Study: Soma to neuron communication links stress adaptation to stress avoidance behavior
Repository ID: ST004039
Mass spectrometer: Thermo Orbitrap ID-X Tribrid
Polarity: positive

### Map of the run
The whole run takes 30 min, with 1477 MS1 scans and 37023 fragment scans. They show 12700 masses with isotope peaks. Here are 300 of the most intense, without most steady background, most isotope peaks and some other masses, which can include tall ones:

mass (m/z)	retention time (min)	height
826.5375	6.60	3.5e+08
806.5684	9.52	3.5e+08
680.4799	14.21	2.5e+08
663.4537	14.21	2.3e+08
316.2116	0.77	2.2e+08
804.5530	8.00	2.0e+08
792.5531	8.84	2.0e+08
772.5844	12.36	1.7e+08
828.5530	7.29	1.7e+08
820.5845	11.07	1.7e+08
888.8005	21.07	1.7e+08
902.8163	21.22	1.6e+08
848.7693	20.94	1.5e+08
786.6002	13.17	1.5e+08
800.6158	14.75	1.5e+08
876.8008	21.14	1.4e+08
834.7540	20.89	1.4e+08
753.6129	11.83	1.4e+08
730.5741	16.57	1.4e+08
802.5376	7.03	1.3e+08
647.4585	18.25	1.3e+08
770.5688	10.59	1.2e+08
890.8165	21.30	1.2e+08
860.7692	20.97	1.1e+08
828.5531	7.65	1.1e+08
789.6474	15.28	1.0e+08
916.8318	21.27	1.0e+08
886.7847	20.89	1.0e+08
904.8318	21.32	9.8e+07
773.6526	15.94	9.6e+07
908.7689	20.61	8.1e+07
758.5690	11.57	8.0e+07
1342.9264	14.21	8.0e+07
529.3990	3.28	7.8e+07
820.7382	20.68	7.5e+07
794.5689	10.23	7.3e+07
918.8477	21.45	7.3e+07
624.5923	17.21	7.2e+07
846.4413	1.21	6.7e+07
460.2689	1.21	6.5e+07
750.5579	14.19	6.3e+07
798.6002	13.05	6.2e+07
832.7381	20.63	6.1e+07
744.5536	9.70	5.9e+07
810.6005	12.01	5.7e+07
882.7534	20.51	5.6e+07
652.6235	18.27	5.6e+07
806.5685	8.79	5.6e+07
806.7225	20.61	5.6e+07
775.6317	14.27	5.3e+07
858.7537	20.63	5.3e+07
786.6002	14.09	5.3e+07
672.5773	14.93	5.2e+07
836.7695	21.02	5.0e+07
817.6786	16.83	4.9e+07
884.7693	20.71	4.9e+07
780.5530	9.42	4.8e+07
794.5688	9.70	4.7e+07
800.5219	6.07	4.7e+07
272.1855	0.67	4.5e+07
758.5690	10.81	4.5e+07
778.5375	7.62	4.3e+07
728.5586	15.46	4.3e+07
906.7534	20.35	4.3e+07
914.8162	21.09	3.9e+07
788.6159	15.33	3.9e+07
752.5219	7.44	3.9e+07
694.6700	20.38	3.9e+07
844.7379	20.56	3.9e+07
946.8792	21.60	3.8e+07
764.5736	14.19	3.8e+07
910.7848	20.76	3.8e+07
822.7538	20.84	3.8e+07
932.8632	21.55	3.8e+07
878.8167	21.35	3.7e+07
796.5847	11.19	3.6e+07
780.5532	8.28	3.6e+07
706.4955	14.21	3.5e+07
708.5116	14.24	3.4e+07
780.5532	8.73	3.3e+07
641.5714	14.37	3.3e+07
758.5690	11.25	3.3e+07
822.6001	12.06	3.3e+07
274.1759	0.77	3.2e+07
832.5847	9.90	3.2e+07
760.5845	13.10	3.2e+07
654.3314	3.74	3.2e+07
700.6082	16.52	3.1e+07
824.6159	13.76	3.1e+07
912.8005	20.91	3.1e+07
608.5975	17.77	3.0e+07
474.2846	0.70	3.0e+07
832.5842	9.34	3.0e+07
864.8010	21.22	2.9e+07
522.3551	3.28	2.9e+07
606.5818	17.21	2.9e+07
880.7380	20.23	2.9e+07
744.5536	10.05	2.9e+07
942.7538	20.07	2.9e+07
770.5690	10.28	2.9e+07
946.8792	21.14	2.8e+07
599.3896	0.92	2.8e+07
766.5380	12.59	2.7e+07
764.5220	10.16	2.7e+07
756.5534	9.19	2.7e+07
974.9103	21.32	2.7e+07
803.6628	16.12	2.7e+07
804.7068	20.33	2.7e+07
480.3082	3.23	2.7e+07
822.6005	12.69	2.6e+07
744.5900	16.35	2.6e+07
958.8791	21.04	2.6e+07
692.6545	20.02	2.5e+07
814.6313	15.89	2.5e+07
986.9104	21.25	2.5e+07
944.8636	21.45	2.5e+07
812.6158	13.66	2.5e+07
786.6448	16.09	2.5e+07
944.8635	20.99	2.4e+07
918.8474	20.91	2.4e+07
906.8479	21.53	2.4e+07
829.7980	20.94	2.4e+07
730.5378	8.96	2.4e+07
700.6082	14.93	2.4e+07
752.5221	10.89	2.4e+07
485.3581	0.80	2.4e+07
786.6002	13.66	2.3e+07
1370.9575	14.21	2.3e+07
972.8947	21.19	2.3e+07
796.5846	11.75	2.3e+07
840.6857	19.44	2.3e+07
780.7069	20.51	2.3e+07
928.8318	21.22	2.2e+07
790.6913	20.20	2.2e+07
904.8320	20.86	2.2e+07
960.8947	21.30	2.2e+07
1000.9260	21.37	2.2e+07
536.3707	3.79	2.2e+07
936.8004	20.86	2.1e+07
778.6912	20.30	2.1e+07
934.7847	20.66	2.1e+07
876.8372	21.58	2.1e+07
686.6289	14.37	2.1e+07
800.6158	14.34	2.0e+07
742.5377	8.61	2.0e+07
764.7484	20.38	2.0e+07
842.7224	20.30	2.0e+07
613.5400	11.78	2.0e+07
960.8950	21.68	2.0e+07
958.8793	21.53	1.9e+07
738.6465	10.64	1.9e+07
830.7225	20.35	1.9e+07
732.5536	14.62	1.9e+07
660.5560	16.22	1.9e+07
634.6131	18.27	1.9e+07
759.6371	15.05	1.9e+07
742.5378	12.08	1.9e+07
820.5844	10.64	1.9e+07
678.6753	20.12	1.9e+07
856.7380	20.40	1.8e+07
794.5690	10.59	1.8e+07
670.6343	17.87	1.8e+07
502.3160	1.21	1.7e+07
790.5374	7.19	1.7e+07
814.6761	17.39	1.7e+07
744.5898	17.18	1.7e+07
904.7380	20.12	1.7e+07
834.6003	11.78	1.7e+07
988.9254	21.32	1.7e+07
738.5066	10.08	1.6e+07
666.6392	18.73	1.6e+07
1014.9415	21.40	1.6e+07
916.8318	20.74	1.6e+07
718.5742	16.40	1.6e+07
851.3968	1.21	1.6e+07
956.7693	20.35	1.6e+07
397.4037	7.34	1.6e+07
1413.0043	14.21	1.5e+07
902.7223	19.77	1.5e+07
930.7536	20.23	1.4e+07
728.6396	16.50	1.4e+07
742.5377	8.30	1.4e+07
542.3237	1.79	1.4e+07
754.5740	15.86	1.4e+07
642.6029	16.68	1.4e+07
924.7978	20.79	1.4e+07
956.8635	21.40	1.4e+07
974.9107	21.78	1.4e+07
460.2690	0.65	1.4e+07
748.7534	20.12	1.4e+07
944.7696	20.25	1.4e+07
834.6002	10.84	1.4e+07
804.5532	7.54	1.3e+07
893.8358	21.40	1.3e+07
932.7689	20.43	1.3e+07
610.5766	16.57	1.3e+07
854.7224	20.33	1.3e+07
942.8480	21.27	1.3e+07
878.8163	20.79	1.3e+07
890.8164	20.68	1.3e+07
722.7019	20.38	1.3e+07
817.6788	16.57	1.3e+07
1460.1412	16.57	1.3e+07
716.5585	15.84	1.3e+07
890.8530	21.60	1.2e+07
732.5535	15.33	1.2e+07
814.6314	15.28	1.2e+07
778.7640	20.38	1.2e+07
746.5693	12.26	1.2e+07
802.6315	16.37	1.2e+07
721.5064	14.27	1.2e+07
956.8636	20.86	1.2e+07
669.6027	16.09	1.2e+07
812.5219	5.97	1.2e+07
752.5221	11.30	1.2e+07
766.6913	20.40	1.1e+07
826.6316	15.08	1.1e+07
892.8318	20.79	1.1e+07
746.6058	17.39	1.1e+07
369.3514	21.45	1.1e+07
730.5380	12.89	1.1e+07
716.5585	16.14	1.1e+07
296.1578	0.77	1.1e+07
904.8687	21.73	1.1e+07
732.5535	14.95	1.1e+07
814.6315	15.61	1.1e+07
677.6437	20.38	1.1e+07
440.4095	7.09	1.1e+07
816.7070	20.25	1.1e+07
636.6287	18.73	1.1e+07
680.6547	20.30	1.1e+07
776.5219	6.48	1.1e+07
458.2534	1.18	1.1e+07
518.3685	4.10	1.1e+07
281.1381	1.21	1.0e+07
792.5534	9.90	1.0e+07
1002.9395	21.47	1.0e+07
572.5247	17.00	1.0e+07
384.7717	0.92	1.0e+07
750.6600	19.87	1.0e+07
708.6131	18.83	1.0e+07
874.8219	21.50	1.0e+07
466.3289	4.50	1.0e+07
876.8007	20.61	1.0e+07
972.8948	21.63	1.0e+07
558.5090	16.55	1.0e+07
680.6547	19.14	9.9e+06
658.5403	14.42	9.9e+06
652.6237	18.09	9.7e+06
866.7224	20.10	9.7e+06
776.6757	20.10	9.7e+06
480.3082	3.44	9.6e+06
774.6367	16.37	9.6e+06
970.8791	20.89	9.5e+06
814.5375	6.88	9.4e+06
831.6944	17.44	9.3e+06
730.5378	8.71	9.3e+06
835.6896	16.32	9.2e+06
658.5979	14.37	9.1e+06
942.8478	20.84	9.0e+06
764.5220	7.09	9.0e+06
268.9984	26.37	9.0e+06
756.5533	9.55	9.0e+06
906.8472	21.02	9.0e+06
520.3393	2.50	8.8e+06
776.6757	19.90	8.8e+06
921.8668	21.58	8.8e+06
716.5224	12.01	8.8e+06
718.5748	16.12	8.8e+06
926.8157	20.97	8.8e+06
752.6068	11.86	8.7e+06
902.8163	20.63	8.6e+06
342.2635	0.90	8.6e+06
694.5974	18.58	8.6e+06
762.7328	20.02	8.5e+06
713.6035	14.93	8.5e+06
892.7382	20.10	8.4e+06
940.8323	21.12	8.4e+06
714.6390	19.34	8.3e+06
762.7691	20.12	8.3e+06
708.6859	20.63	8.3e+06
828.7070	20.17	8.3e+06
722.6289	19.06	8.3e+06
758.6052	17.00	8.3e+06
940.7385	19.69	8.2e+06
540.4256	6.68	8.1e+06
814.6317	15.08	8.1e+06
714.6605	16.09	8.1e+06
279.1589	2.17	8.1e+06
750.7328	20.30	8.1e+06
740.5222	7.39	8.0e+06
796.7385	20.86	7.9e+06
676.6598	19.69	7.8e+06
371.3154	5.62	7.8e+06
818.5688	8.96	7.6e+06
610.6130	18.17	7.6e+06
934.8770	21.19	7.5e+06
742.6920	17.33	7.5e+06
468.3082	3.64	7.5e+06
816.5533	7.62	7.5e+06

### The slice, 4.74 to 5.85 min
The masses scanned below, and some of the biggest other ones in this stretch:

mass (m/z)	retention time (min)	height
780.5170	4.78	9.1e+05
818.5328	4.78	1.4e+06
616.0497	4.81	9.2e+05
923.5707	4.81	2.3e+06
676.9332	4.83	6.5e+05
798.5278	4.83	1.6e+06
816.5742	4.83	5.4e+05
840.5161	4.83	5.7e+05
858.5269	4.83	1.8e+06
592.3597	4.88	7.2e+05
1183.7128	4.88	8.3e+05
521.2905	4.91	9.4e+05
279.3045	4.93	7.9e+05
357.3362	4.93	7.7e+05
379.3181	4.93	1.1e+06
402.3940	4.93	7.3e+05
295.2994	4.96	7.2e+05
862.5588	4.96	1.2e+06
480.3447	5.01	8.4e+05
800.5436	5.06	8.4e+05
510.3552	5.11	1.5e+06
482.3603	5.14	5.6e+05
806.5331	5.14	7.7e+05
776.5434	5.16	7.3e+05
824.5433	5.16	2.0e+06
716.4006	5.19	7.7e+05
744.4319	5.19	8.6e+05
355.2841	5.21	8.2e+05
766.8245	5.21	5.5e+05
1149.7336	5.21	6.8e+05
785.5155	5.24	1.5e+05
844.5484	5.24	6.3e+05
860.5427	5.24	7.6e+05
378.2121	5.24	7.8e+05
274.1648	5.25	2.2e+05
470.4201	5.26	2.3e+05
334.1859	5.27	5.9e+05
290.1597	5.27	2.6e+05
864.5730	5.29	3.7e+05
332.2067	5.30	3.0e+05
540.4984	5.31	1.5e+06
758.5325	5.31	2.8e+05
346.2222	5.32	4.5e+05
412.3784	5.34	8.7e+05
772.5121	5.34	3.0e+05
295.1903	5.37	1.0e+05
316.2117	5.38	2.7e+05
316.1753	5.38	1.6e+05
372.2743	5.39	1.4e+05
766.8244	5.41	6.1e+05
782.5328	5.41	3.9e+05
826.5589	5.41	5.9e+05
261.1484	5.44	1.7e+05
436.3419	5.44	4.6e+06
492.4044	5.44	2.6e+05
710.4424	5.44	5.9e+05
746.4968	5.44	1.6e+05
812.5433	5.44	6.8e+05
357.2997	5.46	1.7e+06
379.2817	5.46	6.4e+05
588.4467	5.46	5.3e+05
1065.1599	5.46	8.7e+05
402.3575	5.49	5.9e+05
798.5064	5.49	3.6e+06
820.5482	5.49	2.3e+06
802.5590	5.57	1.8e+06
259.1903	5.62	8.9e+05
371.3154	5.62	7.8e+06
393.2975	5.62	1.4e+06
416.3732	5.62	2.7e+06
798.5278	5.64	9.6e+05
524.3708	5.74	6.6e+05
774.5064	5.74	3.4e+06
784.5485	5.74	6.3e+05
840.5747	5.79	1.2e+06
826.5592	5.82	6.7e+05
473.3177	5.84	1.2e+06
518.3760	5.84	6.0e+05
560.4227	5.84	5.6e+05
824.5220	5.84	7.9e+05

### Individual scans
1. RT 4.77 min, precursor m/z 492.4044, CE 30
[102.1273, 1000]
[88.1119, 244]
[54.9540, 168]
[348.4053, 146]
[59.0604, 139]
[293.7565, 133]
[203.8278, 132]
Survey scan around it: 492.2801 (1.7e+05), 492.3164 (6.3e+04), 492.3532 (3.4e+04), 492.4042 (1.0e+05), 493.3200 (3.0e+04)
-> Tentative composition C30H54NO4+. This scan alone may not settle the call. Estimated probability 0.72. The spectrum may be mixed.
Annotated peaks: 88.1119 C5H14N+; 102.1273 C6H16N+

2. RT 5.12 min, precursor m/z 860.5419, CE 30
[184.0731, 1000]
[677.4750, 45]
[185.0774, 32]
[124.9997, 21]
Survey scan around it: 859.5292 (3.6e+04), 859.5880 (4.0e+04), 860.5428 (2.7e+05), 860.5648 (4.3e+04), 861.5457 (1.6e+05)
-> Tentative composition C46H80NNaO10P+. Another ion of the same compound would help confirm this. Estimated probability 0.88.

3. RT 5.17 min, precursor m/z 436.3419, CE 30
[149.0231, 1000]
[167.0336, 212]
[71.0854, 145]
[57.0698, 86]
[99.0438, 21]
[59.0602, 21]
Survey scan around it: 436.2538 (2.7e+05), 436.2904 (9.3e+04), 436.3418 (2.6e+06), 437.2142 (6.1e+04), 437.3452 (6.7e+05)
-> C26H46NO4+; most likely C26H42O4 as [M+NH4]+. No structure assigned. Estimated probability 0.97. Class: Benzene and substituted derivatives.
Annotated peaks: 57.0698 C4H9+; 71.0854 C5H11+; 149.0231 C8H5O3+; 167.0336 C8H7O4+

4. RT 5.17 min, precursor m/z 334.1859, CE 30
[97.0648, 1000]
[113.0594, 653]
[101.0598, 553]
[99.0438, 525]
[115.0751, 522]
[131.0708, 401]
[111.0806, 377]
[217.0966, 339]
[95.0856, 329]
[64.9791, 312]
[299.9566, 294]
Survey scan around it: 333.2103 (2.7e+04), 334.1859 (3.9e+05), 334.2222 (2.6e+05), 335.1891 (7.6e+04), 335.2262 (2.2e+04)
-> Composition C15H28NO7+; not identified further. Estimated probability 0.97.
Annotated peaks: 95.0856 C7H11+; 97.0648 C6H9O+; 99.0438 C5H7O2+; 101.0598 C5H9O2+; 111.0806 C7H11O+; 113.0594 C6H9O2+; 115.0751 C6H11O2+; 131.0708 C6H11O3+

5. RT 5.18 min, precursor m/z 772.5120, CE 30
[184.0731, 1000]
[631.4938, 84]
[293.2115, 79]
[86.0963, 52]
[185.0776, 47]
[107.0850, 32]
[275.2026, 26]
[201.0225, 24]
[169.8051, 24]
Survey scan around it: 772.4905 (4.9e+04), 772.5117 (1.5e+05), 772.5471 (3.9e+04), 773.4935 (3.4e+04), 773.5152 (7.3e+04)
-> Composition C41H75NO10P+; not identified further. Estimated probability 0.99. Class: Glycerophospholipids.
Annotated peaks: 86.0963 C5H12N+; 184.0731 C5H15NO4P+; 293.2115 C18H29O3+; 631.4938 C39H67O6+

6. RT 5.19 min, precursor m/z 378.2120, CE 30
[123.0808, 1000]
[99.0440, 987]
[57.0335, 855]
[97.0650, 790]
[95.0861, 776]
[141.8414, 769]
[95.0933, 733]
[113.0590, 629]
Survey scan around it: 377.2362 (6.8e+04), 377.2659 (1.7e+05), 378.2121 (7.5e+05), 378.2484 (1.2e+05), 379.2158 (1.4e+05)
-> Tentative composition C17H32NO8+. Estimated probability 0.74.
Annotated peaks: 57.0335 C3H5O+; 95.0861 C7H11+; 97.0650 C6H9O+; 99.0440 C5H7O2+; 113.0590 C6H9O2+; 123.0808 C8H11O+

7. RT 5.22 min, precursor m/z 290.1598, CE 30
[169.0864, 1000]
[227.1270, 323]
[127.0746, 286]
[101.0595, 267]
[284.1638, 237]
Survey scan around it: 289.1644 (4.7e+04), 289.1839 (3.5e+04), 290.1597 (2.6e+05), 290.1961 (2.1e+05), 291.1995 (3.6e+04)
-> Composition C13H24NO6+; not identified further. Estimated probability 0.94.
Structure candidates for C13H23NO6 [M+H]+, most likely first: diethyl 2-[(2S)-4-methyl-1-nitropentan-2-yl]propanedioate, CCOC(=O)C(C(=O)OCC)C(CC(C)C)C[N+](=O)[O-]: 0.22; not listed: 0.78
Annotated peaks: 101.0595 C5H9O2+; 127.0746 C7H11O2+; 169.0864 C9H13O3+; 227.1270 C12H19O4+ loss of CH5NO2

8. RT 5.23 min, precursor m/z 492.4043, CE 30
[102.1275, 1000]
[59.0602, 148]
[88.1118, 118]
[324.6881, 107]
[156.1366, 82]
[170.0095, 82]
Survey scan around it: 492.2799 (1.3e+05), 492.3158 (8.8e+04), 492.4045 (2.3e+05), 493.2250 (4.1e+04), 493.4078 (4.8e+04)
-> Tentative composition C30H54NO4+. Estimated probability 0.65. The spectrum may be mixed.
Annotated peaks: 88.1118 C5H14N+; 102.1275 C6H16N+

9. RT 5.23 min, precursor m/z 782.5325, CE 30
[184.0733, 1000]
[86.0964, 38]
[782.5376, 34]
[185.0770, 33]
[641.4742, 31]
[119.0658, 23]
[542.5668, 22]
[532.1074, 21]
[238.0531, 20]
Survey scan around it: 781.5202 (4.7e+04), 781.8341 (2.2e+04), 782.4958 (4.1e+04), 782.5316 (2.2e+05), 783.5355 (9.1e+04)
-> Tentative composition C43H77NO9P+.
Annotated peaks: 184.0733 C5H15NO4P+; 782.5376 precursor

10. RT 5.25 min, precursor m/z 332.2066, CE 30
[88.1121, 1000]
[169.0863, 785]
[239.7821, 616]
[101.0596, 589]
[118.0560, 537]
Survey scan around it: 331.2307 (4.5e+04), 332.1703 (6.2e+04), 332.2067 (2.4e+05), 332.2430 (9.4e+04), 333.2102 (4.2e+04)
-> Tentative composition C16H30NO6+. Estimated probability 0.89.
Annotated peaks: 88.1121 C5H14N+; 101.0596 C5H9O2+; 169.0863 C9H13O3+

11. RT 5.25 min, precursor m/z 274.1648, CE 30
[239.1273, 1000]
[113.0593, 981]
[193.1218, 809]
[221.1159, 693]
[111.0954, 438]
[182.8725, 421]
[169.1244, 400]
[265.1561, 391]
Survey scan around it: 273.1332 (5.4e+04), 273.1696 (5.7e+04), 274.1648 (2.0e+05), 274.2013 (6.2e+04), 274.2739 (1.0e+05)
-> C13H24NO5+; most likely C13H20O5 as [M+NH4]+. No structure assigned. Estimated probability 0.92.
Annotated peaks: 113.0593 C6H9O2+; 193.1218 C12H17O2+; 221.1159 C13H17O3+ loss of 2 H2O + NH3; 239.1273 C13H19O4+ loss of H2O + NH3

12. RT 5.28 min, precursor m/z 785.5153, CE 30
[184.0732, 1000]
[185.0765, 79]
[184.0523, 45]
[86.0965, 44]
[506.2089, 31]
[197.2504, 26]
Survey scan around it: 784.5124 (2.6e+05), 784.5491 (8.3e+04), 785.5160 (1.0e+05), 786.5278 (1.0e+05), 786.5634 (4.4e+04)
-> Tentative composition C42H75NO10P+. The selected precursor is its M+1 isotope peak. Estimated probability 0.89.

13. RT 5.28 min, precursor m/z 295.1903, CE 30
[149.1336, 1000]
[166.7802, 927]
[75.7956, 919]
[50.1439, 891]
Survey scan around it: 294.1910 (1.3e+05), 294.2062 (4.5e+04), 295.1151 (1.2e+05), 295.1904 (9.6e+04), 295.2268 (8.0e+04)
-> Tentative composition C17H27O4+. This scan alone may not settle the call. The spectrum may be mixed.

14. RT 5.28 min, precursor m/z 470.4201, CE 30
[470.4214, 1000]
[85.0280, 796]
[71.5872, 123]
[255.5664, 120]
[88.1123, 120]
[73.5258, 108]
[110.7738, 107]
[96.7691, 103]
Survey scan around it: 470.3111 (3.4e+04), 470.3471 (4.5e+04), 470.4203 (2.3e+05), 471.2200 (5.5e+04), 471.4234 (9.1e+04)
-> Composition C28H56NO4+; not identified further. Estimated probability 0.94.
Annotated peaks: 85.0280 C4H5O2+; 88.1123 C5H14N+; 470.4214 precursor

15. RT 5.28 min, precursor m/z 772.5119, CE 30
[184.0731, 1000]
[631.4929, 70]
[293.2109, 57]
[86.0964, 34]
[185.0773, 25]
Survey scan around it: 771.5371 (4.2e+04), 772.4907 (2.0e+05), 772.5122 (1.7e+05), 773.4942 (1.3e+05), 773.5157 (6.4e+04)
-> Composition C41H75NO10P+; not identified further. Estimated probability 0.99. Class: Glycerophospholipids.
Annotated peaks: 184.0731 C5H15NO4P+; 293.2109 C18H29O3+; 631.4929 C39H67O6+

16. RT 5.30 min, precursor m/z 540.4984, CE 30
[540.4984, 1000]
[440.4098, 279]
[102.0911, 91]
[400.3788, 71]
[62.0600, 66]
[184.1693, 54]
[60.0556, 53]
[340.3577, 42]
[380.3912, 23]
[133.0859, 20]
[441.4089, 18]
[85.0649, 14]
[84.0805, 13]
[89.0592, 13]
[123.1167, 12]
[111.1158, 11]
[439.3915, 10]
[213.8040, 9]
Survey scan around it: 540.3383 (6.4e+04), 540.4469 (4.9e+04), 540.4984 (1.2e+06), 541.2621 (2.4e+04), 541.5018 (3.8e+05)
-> Tentative composition C33H66NO4+. Estimated probability 0.77.
Annotated peaks: 62.0600 C2H8NO+; 84.0805 C5H10N+; 85.0649 C5H9O+; 102.0911 C5H12NO+; 111.1158 C8H15+; 123.1167 C9H15+; 184.1693 C11H22NO+; 340.3577 C22H46NO+; 400.3788 C24H50NO3+; 440.4098 C27H54NO3+; 441.4089 C31H53O+; 540.4984 precursor

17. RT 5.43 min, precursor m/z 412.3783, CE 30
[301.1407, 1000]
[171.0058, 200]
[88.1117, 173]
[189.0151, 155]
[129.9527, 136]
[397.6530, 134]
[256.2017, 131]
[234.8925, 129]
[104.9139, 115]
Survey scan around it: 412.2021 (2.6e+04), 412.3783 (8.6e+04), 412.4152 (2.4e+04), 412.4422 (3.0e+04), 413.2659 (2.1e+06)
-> Tentative composition C25H50NO3+. This scan alone may not settle the call. Much of the strong signal is not assigned to this ion. The spectrum may be mixed.

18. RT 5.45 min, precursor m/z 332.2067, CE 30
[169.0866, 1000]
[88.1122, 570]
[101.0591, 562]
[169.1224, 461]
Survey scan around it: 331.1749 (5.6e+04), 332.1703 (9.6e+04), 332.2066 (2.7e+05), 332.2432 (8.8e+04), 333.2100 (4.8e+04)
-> Composition C16H30NO6+; not identified further. This scan alone may not settle the call. Estimated probability 0.90.
Annotated peaks: 88.1122 C5H14N+; 101.0591 C5H9O2+; 169.1224 C10H17O2+

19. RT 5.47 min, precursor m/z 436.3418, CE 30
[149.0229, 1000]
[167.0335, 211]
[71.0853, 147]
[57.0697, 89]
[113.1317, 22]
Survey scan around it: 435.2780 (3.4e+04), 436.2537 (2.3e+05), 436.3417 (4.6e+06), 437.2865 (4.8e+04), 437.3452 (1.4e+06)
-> C26H46NO4+; most likely C26H42O4 as [M+NH4]+. No structure assigned. Estimated probability 0.93. Class: Benzene and substituted derivatives.
Structure candidates for C26H42O4 [M+NH4]+, most likely first: Dinonyl phthalate, CCCCCCCCCOC(=O)c1ccccc1C(=O)OCCCCCCCCC: 0.11; Octyl decyl phthalate, CCCCCCCCCCOC(=O)c1ccccc1C(=O)OCCCCCCCC: 0.05; 1-O-heptyl 2-O-undecyl benzene-1,2-dicarboxylate, CCCCCCCCCCCOC(=O)c1ccccc1C(=O)OCCCCCCC: 0.04; bis(2-ethylheptyl) benzene-1,2-dicarboxylate, CCCCCC(CC)COC(=O)c1ccccc1C(=O)OCC(CC)CCCCC: 0.03; not listed: 0.77
Annotated peaks: 57.0697 C4H9+; 71.0853 C5H11+; 149.0229 C8H5O3+; 167.0335 C8H7O4+

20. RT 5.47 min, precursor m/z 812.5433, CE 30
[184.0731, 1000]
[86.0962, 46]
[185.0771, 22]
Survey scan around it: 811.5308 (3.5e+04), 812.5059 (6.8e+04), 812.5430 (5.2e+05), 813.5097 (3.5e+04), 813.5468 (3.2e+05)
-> Tentative composition C44H79NO10P+. Estimated probability 0.70. Class: Glycerophospholipids.
Annotated peaks: 86.0962 C5H12N+; 184.0731 C5H15NO4P+

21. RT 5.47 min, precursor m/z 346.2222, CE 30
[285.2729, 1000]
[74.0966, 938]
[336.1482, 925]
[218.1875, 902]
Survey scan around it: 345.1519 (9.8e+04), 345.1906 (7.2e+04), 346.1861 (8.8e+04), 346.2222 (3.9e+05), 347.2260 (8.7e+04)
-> Tentative composition C17H32NO6+. This scan alone may not settle the call. Much of the strong signal is not assigned to this ion.

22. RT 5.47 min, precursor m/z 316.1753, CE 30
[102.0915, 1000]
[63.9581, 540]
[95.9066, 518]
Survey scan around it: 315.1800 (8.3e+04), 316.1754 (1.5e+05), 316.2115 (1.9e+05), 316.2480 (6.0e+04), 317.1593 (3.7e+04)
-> Tentative composition C15H26NO6+. This scan alone may not settle the call. The spectrum may be mixed.

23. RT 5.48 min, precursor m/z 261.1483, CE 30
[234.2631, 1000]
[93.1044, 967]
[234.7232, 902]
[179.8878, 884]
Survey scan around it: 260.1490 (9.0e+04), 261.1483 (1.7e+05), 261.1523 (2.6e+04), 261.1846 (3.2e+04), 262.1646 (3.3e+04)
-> Composition C16H21O3+; not identified further. Another ion of the same compound would help confirm this. Much of the strong signal is not assigned to this ion.

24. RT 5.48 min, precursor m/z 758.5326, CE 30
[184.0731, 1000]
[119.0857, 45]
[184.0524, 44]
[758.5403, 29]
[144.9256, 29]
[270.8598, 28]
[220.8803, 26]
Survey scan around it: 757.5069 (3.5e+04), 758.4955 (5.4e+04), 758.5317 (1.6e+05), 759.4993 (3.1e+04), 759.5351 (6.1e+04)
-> Tentative composition C41H77NO9P+.
Annotated peaks: 119.0857 C9H11+; 184.0731 C5H15NO4P+; 758.5403 precursor

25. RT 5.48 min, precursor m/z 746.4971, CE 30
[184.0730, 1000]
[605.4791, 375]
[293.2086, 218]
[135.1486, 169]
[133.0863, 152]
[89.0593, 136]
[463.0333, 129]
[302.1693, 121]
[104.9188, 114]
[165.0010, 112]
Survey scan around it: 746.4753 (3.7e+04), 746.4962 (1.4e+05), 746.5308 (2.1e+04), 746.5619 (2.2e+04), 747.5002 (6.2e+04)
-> Tentative composition C39H73NO10P+. Estimated probability 0.80. Class: Glycerophospholipids.
Annotated peaks: 184.0730 C5H15NO4P+

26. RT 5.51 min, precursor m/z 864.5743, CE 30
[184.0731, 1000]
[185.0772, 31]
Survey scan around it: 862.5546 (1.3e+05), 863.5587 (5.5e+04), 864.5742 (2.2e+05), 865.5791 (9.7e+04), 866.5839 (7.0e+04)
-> Tentatively the lipid PC 40:7;O2 (C48H82NO10P, [M+H]+). Estimated probability 0.65.
Annotated peaks: 184.0731 C5H15NO4P+

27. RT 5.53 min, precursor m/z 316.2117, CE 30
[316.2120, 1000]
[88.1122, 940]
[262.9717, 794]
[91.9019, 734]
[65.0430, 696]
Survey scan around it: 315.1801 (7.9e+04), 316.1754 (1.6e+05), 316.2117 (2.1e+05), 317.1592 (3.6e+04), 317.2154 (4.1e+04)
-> Composition C16H30NO5+; not identified further. This scan alone may not settle the call. Much of the strong signal is not assigned to this ion. The spectrum may be mixed.

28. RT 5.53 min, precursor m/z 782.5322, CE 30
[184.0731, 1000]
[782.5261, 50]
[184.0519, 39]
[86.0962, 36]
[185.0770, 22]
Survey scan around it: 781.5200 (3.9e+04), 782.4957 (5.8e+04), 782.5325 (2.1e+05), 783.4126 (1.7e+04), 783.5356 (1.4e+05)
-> Tentative composition C43H77NO9P+.
Annotated peaks: 184.0731 C5H15NO4P+; 782.5261 precursor

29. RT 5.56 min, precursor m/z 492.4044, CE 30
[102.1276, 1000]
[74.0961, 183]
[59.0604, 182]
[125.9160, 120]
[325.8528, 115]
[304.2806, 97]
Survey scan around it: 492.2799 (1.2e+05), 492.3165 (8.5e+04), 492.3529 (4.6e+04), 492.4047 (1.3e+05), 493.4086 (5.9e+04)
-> Tentative composition C30H54NO4+. This scan alone may not settle the call. Estimated probability 0.76. The spectrum may be mixed.
Annotated peaks: 74.0961 C4H12N+; 102.1276 C6H16N+

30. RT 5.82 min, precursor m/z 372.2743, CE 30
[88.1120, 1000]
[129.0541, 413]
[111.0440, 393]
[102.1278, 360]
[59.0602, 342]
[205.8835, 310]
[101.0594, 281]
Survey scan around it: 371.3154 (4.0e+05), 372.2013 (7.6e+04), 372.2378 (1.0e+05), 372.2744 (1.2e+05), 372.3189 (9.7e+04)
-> Tentative composition C20H38NO5+. This scan alone may not settle the call. Estimated probability 0.86. The spectrum may be mixed.
Annotated peaks: 88.1120 C5H14N+; 101.0594 C5H9O2+; 102.1278 C6H16N+; 111.0440 C6H7O2+; 129.0541 C6H9O3+

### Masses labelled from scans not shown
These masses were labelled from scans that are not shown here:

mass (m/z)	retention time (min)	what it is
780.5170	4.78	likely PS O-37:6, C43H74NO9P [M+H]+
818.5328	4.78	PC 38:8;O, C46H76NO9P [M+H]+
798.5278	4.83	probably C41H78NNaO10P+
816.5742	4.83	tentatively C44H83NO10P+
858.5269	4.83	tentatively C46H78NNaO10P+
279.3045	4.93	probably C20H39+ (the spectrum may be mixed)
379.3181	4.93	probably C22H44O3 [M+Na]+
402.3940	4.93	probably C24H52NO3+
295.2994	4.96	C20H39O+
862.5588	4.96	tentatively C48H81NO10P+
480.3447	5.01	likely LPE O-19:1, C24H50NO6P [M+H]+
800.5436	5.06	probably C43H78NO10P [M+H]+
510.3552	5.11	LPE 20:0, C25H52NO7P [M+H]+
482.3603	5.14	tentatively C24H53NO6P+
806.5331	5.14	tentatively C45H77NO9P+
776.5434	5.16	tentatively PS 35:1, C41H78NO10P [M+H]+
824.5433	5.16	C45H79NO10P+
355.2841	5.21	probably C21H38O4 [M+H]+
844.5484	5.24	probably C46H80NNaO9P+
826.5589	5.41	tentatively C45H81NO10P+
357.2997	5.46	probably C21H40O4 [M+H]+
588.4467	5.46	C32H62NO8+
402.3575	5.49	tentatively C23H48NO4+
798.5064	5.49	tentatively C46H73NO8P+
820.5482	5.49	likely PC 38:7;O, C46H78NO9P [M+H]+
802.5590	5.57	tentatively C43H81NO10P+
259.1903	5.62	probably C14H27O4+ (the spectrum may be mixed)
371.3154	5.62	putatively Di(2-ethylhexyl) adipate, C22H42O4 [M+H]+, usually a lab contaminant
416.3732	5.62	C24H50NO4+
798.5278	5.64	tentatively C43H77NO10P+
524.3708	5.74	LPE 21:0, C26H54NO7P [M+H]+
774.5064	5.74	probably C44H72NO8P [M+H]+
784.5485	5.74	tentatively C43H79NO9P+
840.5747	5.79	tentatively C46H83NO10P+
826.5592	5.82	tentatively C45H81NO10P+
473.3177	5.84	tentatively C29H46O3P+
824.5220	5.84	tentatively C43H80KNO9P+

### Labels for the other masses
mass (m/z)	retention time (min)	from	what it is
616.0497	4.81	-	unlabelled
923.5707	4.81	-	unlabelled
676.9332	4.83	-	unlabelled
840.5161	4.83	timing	probably [M+Na]+ of the molecule that gives 818.5328 (PC 38:8;O)
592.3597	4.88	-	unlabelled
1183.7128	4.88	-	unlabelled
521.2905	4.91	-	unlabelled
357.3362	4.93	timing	probably [M+H]+ of the molecule that gives 379.3181 (C22H44O3)
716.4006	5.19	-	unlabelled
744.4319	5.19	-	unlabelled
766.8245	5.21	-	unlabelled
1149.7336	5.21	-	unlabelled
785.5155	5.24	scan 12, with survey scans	probably an isotope peak of 784.5124
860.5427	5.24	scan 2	tentatively C46H80NNaO10P+
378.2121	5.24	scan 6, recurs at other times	tentatively C17H32NO8+ (perhaps background, or a peak's tail)
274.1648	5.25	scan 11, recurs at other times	probably C13H20O5 [M+NH4]+ (perhaps background, or a peak's tail)
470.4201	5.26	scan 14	C28H56NO4+
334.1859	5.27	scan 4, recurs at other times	C15H28NO7+ (perhaps background, or a peak's tail)
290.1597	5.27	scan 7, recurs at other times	C13H24NO6+ (perhaps background, or a peak's tail)
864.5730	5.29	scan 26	tentatively PC 40:7;O2, C48H82NO10P [M+H]+
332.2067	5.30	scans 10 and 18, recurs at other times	tentatively C16H30NO6+ (perhaps background, or a peak's tail)
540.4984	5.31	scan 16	tentatively C33H66NO4+
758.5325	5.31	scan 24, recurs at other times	tentatively C41H77NO9P+ (perhaps background, or a peak's tail)
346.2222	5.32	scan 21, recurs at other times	tentatively C17H32NO6+ (the spectrum may be mixed) (perhaps background, or a peak's tail)
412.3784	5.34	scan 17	tentatively C25H50NO3+ (the spectrum may be mixed)
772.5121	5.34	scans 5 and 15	C41H75NO10P+
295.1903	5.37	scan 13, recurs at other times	tentatively C17H27O4+ (the spectrum may be mixed) (perhaps background, or a peak's tail)
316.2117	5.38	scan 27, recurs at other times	probably C16H30NO5+ (the spectrum may be mixed) (perhaps background, or a peak's tail)
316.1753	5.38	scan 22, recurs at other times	tentatively C15H26NO6+ (the spectrum may be mixed) (perhaps background, or a peak's tail)
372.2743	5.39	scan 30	tentatively C20H38NO5+ (the spectrum may be mixed)
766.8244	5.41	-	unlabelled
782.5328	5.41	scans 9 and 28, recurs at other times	tentatively C43H77NO9P+ (perhaps background, or a peak's tail)
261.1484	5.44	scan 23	probably C16H21O3+ (the spectrum may be mixed)
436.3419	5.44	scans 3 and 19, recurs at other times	probably C26H42O4 [M+NH4]+ (perhaps background, or a peak's tail)
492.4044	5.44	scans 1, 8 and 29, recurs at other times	tentatively C30H54NO4+ (the spectrum may be mixed) (perhaps background, or a peak's tail)
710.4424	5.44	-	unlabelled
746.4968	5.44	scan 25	tentatively C39H73NO10P+
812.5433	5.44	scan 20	tentatively C44H79NO10P+
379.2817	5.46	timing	probably [M+Na]+ of the molecule that gives 357.2997 (C21H40O4)
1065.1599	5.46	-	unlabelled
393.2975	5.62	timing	probably [M+Na]+ of the molecule that gives 371.3154 (putatively Di(2-ethylhexyl) adipate), usually a lab contaminant
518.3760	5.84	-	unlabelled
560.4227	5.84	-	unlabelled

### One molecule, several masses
- At 4.78 min, 2 masses probably come from one molecule, PC 38:8;O (C46H76NO9P): 818.5328 [M+H]+ and 840.5161 [M+Na]+.
- At 4.93 min, 2 masses probably come from one molecule, C22H44O3: 379.3181 [M+Na]+ and 357.3362 [M+H]+.
- At 5.46 min, 2 masses probably come from one molecule, C21H40O4: 357.2997 [M+H]+ and 379.2817 [M+Na]+.
- At 5.62 min, 2 masses probably come from one molecule, putatively Di(2-ethylhexyl) adipate (C22H42O4), usually a lab contaminant: 371.3154 [M+H]+ and 393.2975 [M+Na]+.